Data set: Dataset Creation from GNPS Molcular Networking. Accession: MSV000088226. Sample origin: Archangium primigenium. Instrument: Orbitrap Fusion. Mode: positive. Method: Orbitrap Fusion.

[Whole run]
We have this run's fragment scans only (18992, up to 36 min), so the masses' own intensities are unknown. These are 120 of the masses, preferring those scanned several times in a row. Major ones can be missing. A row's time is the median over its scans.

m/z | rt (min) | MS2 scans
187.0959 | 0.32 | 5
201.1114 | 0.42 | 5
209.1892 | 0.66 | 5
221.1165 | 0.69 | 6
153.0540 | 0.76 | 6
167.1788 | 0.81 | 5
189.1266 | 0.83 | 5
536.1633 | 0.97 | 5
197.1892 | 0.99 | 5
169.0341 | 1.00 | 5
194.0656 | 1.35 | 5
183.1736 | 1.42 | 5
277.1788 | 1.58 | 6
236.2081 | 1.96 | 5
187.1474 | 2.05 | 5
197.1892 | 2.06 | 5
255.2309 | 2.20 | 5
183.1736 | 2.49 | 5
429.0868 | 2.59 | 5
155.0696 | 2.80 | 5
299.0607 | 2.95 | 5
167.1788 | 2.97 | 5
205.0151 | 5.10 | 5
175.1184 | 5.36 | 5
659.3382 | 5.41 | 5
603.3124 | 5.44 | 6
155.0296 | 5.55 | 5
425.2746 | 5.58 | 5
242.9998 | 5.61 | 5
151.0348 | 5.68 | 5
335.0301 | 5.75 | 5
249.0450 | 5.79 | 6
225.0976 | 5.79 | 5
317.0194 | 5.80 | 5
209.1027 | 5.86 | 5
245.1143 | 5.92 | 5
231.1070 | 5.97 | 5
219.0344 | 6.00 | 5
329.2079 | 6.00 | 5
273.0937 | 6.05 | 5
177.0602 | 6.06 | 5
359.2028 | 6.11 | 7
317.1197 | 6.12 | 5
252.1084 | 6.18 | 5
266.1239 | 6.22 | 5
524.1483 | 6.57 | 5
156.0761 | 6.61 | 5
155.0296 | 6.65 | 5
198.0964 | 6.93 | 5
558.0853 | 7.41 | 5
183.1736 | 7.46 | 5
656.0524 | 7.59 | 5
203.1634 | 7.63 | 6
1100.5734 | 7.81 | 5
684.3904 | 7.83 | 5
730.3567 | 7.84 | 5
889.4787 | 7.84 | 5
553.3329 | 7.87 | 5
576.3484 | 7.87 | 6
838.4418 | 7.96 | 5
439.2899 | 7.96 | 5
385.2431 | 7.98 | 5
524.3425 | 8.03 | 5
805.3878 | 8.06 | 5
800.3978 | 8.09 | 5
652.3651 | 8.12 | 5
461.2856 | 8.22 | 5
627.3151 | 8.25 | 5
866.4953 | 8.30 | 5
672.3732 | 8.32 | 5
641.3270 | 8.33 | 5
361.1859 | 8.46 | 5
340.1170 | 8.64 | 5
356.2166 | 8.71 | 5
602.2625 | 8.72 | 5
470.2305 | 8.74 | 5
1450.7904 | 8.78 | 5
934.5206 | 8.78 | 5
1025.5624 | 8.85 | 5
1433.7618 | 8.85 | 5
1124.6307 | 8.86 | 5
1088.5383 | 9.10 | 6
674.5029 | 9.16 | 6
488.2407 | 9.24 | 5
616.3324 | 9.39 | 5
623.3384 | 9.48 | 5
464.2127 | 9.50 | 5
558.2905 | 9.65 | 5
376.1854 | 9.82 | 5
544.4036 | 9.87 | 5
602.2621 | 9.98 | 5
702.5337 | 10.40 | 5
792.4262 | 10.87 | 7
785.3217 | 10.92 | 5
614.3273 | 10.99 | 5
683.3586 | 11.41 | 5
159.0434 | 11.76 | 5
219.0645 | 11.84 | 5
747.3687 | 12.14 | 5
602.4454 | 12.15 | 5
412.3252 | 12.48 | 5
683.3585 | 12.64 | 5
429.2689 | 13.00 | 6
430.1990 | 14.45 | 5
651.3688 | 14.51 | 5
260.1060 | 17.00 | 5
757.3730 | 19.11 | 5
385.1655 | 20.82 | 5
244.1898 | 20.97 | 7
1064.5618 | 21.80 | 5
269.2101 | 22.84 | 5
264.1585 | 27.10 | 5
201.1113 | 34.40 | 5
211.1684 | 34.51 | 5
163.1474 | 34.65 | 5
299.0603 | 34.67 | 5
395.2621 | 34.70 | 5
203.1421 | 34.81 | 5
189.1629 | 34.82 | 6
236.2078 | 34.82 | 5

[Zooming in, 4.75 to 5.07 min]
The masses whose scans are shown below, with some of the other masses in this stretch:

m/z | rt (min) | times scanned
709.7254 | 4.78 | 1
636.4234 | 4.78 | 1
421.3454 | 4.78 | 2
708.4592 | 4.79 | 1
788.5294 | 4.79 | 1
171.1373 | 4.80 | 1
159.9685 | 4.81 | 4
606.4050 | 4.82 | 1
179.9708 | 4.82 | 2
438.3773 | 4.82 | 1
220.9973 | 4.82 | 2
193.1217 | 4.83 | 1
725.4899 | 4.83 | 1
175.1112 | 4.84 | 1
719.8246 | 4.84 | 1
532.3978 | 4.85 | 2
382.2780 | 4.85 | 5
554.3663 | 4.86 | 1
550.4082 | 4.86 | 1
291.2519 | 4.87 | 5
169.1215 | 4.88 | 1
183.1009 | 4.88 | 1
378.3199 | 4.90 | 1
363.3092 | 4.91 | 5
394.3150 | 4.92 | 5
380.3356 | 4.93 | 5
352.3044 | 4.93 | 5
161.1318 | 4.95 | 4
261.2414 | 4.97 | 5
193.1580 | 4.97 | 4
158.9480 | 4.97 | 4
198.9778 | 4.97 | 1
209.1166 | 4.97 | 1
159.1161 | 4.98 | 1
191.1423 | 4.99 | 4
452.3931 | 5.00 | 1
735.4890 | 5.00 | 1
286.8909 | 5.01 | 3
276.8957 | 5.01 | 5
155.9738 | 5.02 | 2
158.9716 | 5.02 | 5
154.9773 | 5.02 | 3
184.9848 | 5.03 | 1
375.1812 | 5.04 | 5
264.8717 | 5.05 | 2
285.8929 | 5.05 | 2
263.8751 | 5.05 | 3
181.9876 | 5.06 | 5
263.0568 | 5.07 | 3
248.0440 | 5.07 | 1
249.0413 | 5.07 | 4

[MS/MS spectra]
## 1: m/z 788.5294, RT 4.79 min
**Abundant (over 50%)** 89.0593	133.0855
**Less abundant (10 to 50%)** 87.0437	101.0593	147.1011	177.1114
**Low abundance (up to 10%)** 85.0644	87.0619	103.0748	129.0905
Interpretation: Fragments with one fitting formula: 147.1011 C7H15O3+, 133.0855 C6H13O3+, 101.0593 C5H9O2+, 89.0593 C4H9O2+, 87.0437 C4H7O2+. Formula: undetermined. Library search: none.

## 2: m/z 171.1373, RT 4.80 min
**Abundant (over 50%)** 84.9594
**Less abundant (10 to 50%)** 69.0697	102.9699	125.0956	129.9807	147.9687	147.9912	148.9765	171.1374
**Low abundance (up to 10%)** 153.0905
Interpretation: Neutral losses: C2H6O to 125.0956. Fragments: 125.0956 C8H13O+, 69.0697 C5H9+. Likely formula C10H18O2 ([M+H]+, ion C10H19O2+). Some main peaks are unassigned, so the spectrum may be mixed.

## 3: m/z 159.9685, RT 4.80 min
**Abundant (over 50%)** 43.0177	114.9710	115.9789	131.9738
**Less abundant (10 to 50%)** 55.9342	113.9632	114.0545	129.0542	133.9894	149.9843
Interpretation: Likely iron adduct ion: FeC3H6NO3+. Confidence 0.97.

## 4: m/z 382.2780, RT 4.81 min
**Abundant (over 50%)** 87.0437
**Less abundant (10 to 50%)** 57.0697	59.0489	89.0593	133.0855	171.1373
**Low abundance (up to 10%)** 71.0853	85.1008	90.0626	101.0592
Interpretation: Fragments: 171.1373 C10H19O2+, 89.0593 C4H9O2+, 87.0437 C4H7O2+, 59.0489 C3H7O+. Likely formula C18H36O7 ([M+NH4]+, ion C18H40NO7+). Confidence 0.88.

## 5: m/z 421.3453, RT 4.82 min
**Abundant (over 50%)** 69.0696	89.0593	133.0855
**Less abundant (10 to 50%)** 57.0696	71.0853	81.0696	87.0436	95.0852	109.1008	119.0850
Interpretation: Fragment formulas: 119.0850 C9H11+, 81.0696 C6H9+, 71.0853 C5H11+, 69.0696 C5H9+. Ion formula probably C30H45O+. Confidence 0.72.

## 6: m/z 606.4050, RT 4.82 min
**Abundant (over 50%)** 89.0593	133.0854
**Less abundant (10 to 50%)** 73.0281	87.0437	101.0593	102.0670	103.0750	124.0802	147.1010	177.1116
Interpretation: Fragments with one fitting formula: 133.0854 C6H13O3+, 101.0593 C5H9O2+, 89.0593 C4H9O2+, 87.0437 C4H7O2+, 73.0281 C3H5O2+. Formula: undetermined. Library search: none.

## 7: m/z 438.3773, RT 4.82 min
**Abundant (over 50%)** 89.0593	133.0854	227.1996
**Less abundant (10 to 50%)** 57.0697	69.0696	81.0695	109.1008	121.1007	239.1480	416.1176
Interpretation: Fragments with one fitting formula: 133.0854 C6H13O3+, 109.1008 C8H13+, 89.0593 C4H9O2+, 81.0695 C6H9+, 69.0696 C5H9+. Formula: undetermined. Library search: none.

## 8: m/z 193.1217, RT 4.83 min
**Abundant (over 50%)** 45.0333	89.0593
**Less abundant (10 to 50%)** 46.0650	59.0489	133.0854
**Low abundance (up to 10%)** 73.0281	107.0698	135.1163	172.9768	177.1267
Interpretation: Peaks explained: 73.0281 C3H5O2+, 59.0489 C3H7O+, 45.0333 C2H5O+. Likely formula C12H16O2 ([M+H]+, ion C12H17O2+). Confidence 0.85.

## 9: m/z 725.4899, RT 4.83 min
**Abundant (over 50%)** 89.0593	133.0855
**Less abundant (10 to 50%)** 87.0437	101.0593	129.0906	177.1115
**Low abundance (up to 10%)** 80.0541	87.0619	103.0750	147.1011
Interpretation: Fragments with one fitting formula: 133.0855 C6H13O3+, 129.0906 C7H13O2+, 101.0593 C5H9O2+, 89.0593 C4H9O2+, 87.0437 C4H7O2+. Formula: undetermined. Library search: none.

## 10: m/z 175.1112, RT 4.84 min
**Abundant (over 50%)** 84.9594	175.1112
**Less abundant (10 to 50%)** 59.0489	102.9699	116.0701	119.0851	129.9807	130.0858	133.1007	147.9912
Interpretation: Neutral losses: C2H2O to 133.1007. Ion formula probably C12H15O+. May be an in-source fragment. Some main peaks are unassigned, so the spectrum may be mixed.

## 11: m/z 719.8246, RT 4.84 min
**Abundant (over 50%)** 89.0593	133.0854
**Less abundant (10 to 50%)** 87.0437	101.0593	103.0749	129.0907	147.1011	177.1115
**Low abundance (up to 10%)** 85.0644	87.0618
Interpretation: Fragments with one fitting formula: 133.0854 C6H13O3+, 129.0907 C7H13O2+, 101.0593 C5H9O2+, 89.0593 C4H9O2+, 87.0437 C4H7O2+. Formula: undetermined. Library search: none.

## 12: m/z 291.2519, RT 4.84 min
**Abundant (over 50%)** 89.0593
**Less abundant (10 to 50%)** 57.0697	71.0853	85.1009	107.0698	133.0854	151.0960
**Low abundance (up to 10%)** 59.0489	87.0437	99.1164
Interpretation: Fragment formulas: 71.0853 C5H11+, 57.0697 C4H9+. Tentatively 2-[2-(2-decoxyethoxy)ethoxy]ethanol, CCCCCCCCCCOCCOCCOCCO or a related isomer (C16H34O4, [M+H]+). Confidence 0.55. Class: Organooxygen compounds.

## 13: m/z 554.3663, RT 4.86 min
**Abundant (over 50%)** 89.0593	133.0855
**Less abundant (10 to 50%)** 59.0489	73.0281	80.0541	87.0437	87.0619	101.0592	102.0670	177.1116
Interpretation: Ion formula probably C30H52NO8+. Confidence 0.53.

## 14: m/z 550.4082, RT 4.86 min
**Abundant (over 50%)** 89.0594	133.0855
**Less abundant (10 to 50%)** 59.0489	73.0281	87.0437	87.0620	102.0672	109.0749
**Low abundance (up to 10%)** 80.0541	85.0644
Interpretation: Fragments with one fitting formula: 133.0855 C6H13O3+, 89.0594 C4H9O2+, 87.0437 C4H7O2+, 73.0281 C3H5O2+, 59.0489 C3H7O+. Formula: undetermined. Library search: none.

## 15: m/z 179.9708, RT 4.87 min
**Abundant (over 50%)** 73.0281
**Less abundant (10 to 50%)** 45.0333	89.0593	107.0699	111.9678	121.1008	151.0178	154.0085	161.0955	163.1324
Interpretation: Formula: undetermined. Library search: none.

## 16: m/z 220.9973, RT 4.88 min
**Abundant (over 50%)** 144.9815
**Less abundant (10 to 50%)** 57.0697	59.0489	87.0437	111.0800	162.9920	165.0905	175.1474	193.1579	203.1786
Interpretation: Formula: undetermined. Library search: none.

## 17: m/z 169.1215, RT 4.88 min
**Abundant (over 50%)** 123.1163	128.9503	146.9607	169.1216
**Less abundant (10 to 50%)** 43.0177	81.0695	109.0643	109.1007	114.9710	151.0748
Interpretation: Neutral losses: CH2O2 to 123.1163, C2H4O2 to 109.1007. Peaks explained: 123.1163 C9H15+, 109.0643 C7H9O+. Likely formula C10H16O2 ([M+H]+, ion C10H17O2+). Confidence 0.99.

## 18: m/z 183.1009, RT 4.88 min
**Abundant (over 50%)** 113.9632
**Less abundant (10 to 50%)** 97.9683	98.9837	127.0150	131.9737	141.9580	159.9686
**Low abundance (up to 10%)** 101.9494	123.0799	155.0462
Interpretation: Ion formula probably C10H15O3+. This scan alone may not settle the call. Some main peaks are unassigned, so the spectrum may be mixed.

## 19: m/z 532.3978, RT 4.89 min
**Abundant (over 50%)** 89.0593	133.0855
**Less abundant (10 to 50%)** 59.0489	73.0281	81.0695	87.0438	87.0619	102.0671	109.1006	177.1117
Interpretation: Fragments with one fitting formula: 133.0855 C6H13O3+, 89.0593 C4H9O2+, 87.0438 C4H7O2+, 73.0281 C3H5O2+, 59.0489 C3H7O+. Formula: undetermined. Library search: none.

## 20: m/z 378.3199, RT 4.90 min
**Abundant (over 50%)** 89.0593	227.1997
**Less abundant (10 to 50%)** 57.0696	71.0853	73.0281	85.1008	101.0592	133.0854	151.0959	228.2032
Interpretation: Assigned ions: 85.1008 C6H13+, 71.0853 C5H11+, 57.0696 C4H9+. Likely formula C20H40O5 ([M+NH4]+, ion C20H44NO5+). Confidence 0.78.
Candidates for C20H40O5 [M+NH4]+, with the chance of each:
  2-[2-(2-ethoxyethoxy)ethoxy]ethyl dodecanoate, CCCCCCCCCCCC(=O)OCCOCCOCCOCC 11%
  none of these 89%

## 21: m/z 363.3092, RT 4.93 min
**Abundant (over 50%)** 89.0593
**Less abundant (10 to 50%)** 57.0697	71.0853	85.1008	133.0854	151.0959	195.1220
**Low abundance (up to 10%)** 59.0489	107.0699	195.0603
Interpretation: Tentatively 2-[2-[2-[2-(5-methylundecoxy)ethoxy]ethoxy]ethoxy]ethanol, CCCCCCC(C)CCCCOCCOCCOCCOCCO or a related isomer (C20H42O5, [M+H]+). Confidence 0.52. Class: Organooxygen compounds.

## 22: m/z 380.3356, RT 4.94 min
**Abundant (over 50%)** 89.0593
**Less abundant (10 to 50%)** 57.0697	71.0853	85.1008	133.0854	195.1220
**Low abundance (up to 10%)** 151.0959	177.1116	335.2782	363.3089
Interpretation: Fragment formulas: 363.3089 C20H43O5+, 195.1220 C8H19O5+, 151.0959 C6H15O4+, 85.1008 C6H13+, 71.0853 C5H11+, 57.0697 C4H9+. Likely 3,6,9,12-Tetraoxatetracosan-1-ol, CCCCCCCCCCCCOCCOCCOCCOCCO or a close isomer (C20H42O5, [M+NH4]+). Confidence 0.79. Class: Organooxygen compounds.

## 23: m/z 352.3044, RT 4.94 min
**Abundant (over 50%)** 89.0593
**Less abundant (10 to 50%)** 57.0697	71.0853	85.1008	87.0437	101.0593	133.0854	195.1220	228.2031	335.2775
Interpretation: Neutral losses: NH3 to 335.2775. Fragments: 195.1220 C8H19O5+, 101.0593 C5H9O2+, 87.0437 C4H7O2+, 85.1008 C6H13+, 71.0853 C5H11+, 57.0697 C4H9+. Tentatively 2-[2-[2-(2-decoxyethoxy)ethoxy]ethoxy]ethanol, CCCCCCCCCCOCCOCCOCCOCCO or a related isomer (C18H38O5, [M+NH4]+). Confidence 0.51. Class: Organooxygen compounds.

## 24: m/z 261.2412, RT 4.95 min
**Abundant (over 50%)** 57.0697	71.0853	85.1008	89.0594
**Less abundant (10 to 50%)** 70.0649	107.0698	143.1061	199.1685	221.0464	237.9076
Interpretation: Fragments with one fitting formula: 107.0698 C4H11O3+, 89.0594 C4H9O2+, 85.1008 C6H13+, 71.0853 C5H11+, 57.0697 C4H9+. Formula: undetermined. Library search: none.

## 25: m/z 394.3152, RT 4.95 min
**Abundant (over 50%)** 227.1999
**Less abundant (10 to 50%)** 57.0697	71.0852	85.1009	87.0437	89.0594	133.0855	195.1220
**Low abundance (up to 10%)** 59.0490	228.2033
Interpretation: Fragment formulas: 195.1220 C8H19O5+, 89.0594 C4H9O2+. Likely formula C20H40O6 ([M+NH4]+, ion C20H44NO6+). Confidence 0.83.
Candidates for C20H40O6 [M+NH4]+, with the chance of each:
  2-[2-[2-(2-hydroxyethoxy)ethoxy]ethoxy]ethyl dodecanoate, CCCCCCCCCCCC(=O)OCCOCCOCCOCCO 27%
  none of these 73%

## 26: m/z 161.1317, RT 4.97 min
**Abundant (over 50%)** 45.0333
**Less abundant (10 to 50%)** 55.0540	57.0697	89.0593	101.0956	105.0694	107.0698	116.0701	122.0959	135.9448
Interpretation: Neutral losses: C4H8 to 105.0694. Ion formula C12H17+; adduct and structure open. Another ion of the same compound would help confirm this. Some main peaks are unassigned, so the spectrum may be mixed.

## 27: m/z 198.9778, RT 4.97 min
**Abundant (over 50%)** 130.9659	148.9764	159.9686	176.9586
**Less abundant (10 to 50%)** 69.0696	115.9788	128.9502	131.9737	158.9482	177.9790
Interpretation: Likely inorganic or metal-containing ion. Confidence 0.65.

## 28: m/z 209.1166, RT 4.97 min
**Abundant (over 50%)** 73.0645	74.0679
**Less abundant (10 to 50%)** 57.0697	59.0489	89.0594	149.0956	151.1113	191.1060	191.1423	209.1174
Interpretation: Neutral losses: H2O to 191.1060, C2H4O2 to 149.0956. Likely formula C12H16O3 ([M+H]+, ion C12H17O3+). Confidence 0.86.

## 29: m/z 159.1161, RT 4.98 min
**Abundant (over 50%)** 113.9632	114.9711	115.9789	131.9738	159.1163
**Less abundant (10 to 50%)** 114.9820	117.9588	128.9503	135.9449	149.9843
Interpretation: Ion formula probably C12H15+. This spectrum alone may not be enough to confirm it. Some main peaks are unassigned, so the spectrum may be mixed.

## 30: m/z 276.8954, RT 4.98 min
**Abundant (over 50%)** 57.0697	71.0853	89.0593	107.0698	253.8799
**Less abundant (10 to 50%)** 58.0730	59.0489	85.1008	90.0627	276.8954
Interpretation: Fragments with one fitting formula: 71.0853 C5H11+, 59.0489 C3H7O+, 57.0697 C4H9+. Formula: undetermined. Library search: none.

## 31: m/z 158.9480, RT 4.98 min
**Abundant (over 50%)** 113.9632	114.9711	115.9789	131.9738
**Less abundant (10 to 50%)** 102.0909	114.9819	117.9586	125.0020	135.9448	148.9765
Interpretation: Likely iron adduct ion: FeC2H3N2O3+. Confidence 0.97.

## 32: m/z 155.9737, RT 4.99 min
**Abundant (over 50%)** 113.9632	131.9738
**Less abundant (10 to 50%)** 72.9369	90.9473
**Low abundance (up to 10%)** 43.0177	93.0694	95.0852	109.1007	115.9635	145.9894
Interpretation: Likely iron adduct ion: FeC4H6NO2+. Confidence 0.97.

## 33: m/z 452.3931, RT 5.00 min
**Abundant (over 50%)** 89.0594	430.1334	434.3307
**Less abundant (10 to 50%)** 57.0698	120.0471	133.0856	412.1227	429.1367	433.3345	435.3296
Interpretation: Ion formula probably C24H54NO6+. Some main peaks are unassigned, so the spectrum may be mixed.

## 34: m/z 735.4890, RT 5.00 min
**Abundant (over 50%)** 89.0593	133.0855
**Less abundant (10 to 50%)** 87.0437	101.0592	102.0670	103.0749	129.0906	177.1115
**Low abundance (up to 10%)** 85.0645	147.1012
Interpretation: Fragments with one fitting formula: 133.0855 C6H13O3+, 129.0906 C7H13O2+, 101.0592 C5H9O2+, 89.0593 C4H9O2+, 87.0437 C4H7O2+. Formula: undetermined. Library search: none.

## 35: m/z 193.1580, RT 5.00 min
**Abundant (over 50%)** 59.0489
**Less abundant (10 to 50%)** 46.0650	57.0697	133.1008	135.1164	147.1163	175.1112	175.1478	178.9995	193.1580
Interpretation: Neutral losses: H2O to 175.1478, C2H6O to 147.1163. Likely formula C13H20O ([M+H]+, ion C13H21O+). Confidence 0.78.

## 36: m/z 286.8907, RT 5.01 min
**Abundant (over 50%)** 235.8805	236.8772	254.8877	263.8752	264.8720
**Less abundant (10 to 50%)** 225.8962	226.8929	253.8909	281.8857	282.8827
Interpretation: Likely inorganic or metal-containing ion. Confidence 0.80.

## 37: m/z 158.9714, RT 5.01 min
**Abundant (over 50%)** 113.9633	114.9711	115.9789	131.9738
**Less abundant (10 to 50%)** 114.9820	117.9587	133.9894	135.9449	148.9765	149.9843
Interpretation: Likely inorganic or metal-containing ion. Confidence 0.80.

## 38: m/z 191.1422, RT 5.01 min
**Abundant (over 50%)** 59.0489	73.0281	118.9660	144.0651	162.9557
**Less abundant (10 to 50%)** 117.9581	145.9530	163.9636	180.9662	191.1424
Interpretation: Ion formula probably C13H19O+. Some main peaks are unassigned, so the spectrum may be mixed.

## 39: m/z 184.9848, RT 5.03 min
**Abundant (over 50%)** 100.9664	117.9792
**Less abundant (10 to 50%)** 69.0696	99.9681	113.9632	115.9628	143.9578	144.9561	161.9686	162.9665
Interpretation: Likely inorganic or metal-containing ion. Confidence 0.65.

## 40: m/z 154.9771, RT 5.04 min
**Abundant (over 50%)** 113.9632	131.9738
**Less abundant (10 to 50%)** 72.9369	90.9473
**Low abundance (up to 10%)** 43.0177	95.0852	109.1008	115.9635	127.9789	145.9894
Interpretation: Likely iron adduct ion: FeC3H5N3O+. Confidence 0.96.

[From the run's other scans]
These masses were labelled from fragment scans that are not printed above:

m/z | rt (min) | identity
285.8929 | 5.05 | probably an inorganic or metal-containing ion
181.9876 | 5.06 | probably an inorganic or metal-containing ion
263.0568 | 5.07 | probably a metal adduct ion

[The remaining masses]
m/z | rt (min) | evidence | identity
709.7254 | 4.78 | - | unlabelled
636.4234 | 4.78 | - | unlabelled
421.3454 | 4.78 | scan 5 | tentatively C30H45O+
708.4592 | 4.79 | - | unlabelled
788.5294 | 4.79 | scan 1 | unlabelled
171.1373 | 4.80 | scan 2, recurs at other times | probably C10H18O2 [M+H]+ (the spectrum may be mixed) (perhaps background, or a peak's tail)
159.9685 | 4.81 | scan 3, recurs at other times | probably an iron adduct ion (perhaps background, or a peak's tail)
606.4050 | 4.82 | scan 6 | unlabelled
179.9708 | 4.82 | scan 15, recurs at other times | unlabelled (perhaps background, or a peak's tail)
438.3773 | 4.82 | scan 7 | unlabelled
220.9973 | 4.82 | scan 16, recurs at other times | unlabelled (perhaps background, or a peak's tail)
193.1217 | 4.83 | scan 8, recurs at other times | probably C12H16O2 [M+H]+ (perhaps background, or a peak's tail)
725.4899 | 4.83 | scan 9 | unlabelled
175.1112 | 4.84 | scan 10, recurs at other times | tentatively C12H15O+ (the spectrum may be mixed) (perhaps background, or a peak's tail)
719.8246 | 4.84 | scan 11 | unlabelled
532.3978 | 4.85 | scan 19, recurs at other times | unlabelled (perhaps background, or a peak's tail)
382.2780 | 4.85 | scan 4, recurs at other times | probably C18H36O7 [M+NH4]+ (perhaps background, or a peak's tail)
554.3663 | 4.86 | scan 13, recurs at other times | tentatively C30H52NO8+ (perhaps background, or a peak's tail)
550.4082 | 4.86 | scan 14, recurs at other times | unlabelled (perhaps background, or a peak's tail)
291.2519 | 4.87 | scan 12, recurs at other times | tentatively 2-[2-(2-decoxyethoxy)ethoxy]ethanol or an isomer, C16H34O4 [M+H]+, usually a lab contaminant (perhaps background, or a peak's tail)
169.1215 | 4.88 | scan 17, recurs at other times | probably C10H16O2 [M+H]+ (perhaps background, or a peak's tail)
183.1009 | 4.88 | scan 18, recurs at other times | tentatively C10H15O3+ (the spectrum may be mixed) (perhaps background, or a peak's tail)
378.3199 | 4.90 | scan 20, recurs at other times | probably C20H40O5 [M+NH4]+ (perhaps background, or a peak's tail)
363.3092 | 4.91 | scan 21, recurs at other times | tentatively 2-[2-[2-[2-(5-methylundecoxy)ethoxy]ethoxy]ethoxy]ethanol or an isomer, C20H42O5 [M+H]+, usually a lab contaminant (perhaps background, or a peak's tail)
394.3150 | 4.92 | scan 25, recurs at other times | probably C20H40O6 [M+NH4]+ (perhaps background, or a peak's tail)
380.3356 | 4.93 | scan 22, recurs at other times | likely 3,6,9,12-Tetraoxatetracosan-1-ol or an isomer, C20H42O5 [M+NH4]+, usually a lab contaminant (perhaps background, or a peak's tail)
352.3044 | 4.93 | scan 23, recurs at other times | tentatively 2-[2-[2-(2-decoxyethoxy)ethoxy]ethoxy]ethanol or an isomer, C18H38O5 [M+NH4]+, usually a lab contaminant (perhaps background, or a peak's tail)
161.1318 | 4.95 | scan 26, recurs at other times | probably C12H17+ (the spectrum may be mixed) (perhaps background, or a peak's tail)
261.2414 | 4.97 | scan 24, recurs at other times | unlabelled (perhaps background, or a peak's tail)
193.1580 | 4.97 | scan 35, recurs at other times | probably C13H20O [M+H]+ (perhaps background, or a peak's tail)
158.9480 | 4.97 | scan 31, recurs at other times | probably an iron adduct ion (perhaps background, or a peak's tail)
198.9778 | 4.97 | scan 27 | probably an inorganic or metal-containing ion
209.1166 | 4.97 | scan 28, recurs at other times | probably C12H16O3 [M+H]+ (perhaps background, or a peak's tail)
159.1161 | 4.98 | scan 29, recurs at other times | tentatively C12H15+ (the spectrum may be mixed) (perhaps background, or a peak's tail)
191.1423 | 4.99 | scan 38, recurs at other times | tentatively C13H19O+ (the spectrum may be mixed) (perhaps background, or a peak's tail)
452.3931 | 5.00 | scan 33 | tentatively C24H54NO6+ (the spectrum may be mixed)
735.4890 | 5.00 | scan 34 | unlabelled
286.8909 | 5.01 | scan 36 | probably an inorganic or metal-containing ion
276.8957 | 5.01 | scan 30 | unlabelled
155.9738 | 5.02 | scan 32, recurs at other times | probably an iron adduct ion (perhaps background, or a peak's tail)
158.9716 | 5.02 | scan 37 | probably an inorganic or metal-containing ion
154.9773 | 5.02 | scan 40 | probably an iron adduct ion
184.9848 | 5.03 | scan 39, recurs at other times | probably an inorganic or metal-containing ion (perhaps background, or a peak's tail)
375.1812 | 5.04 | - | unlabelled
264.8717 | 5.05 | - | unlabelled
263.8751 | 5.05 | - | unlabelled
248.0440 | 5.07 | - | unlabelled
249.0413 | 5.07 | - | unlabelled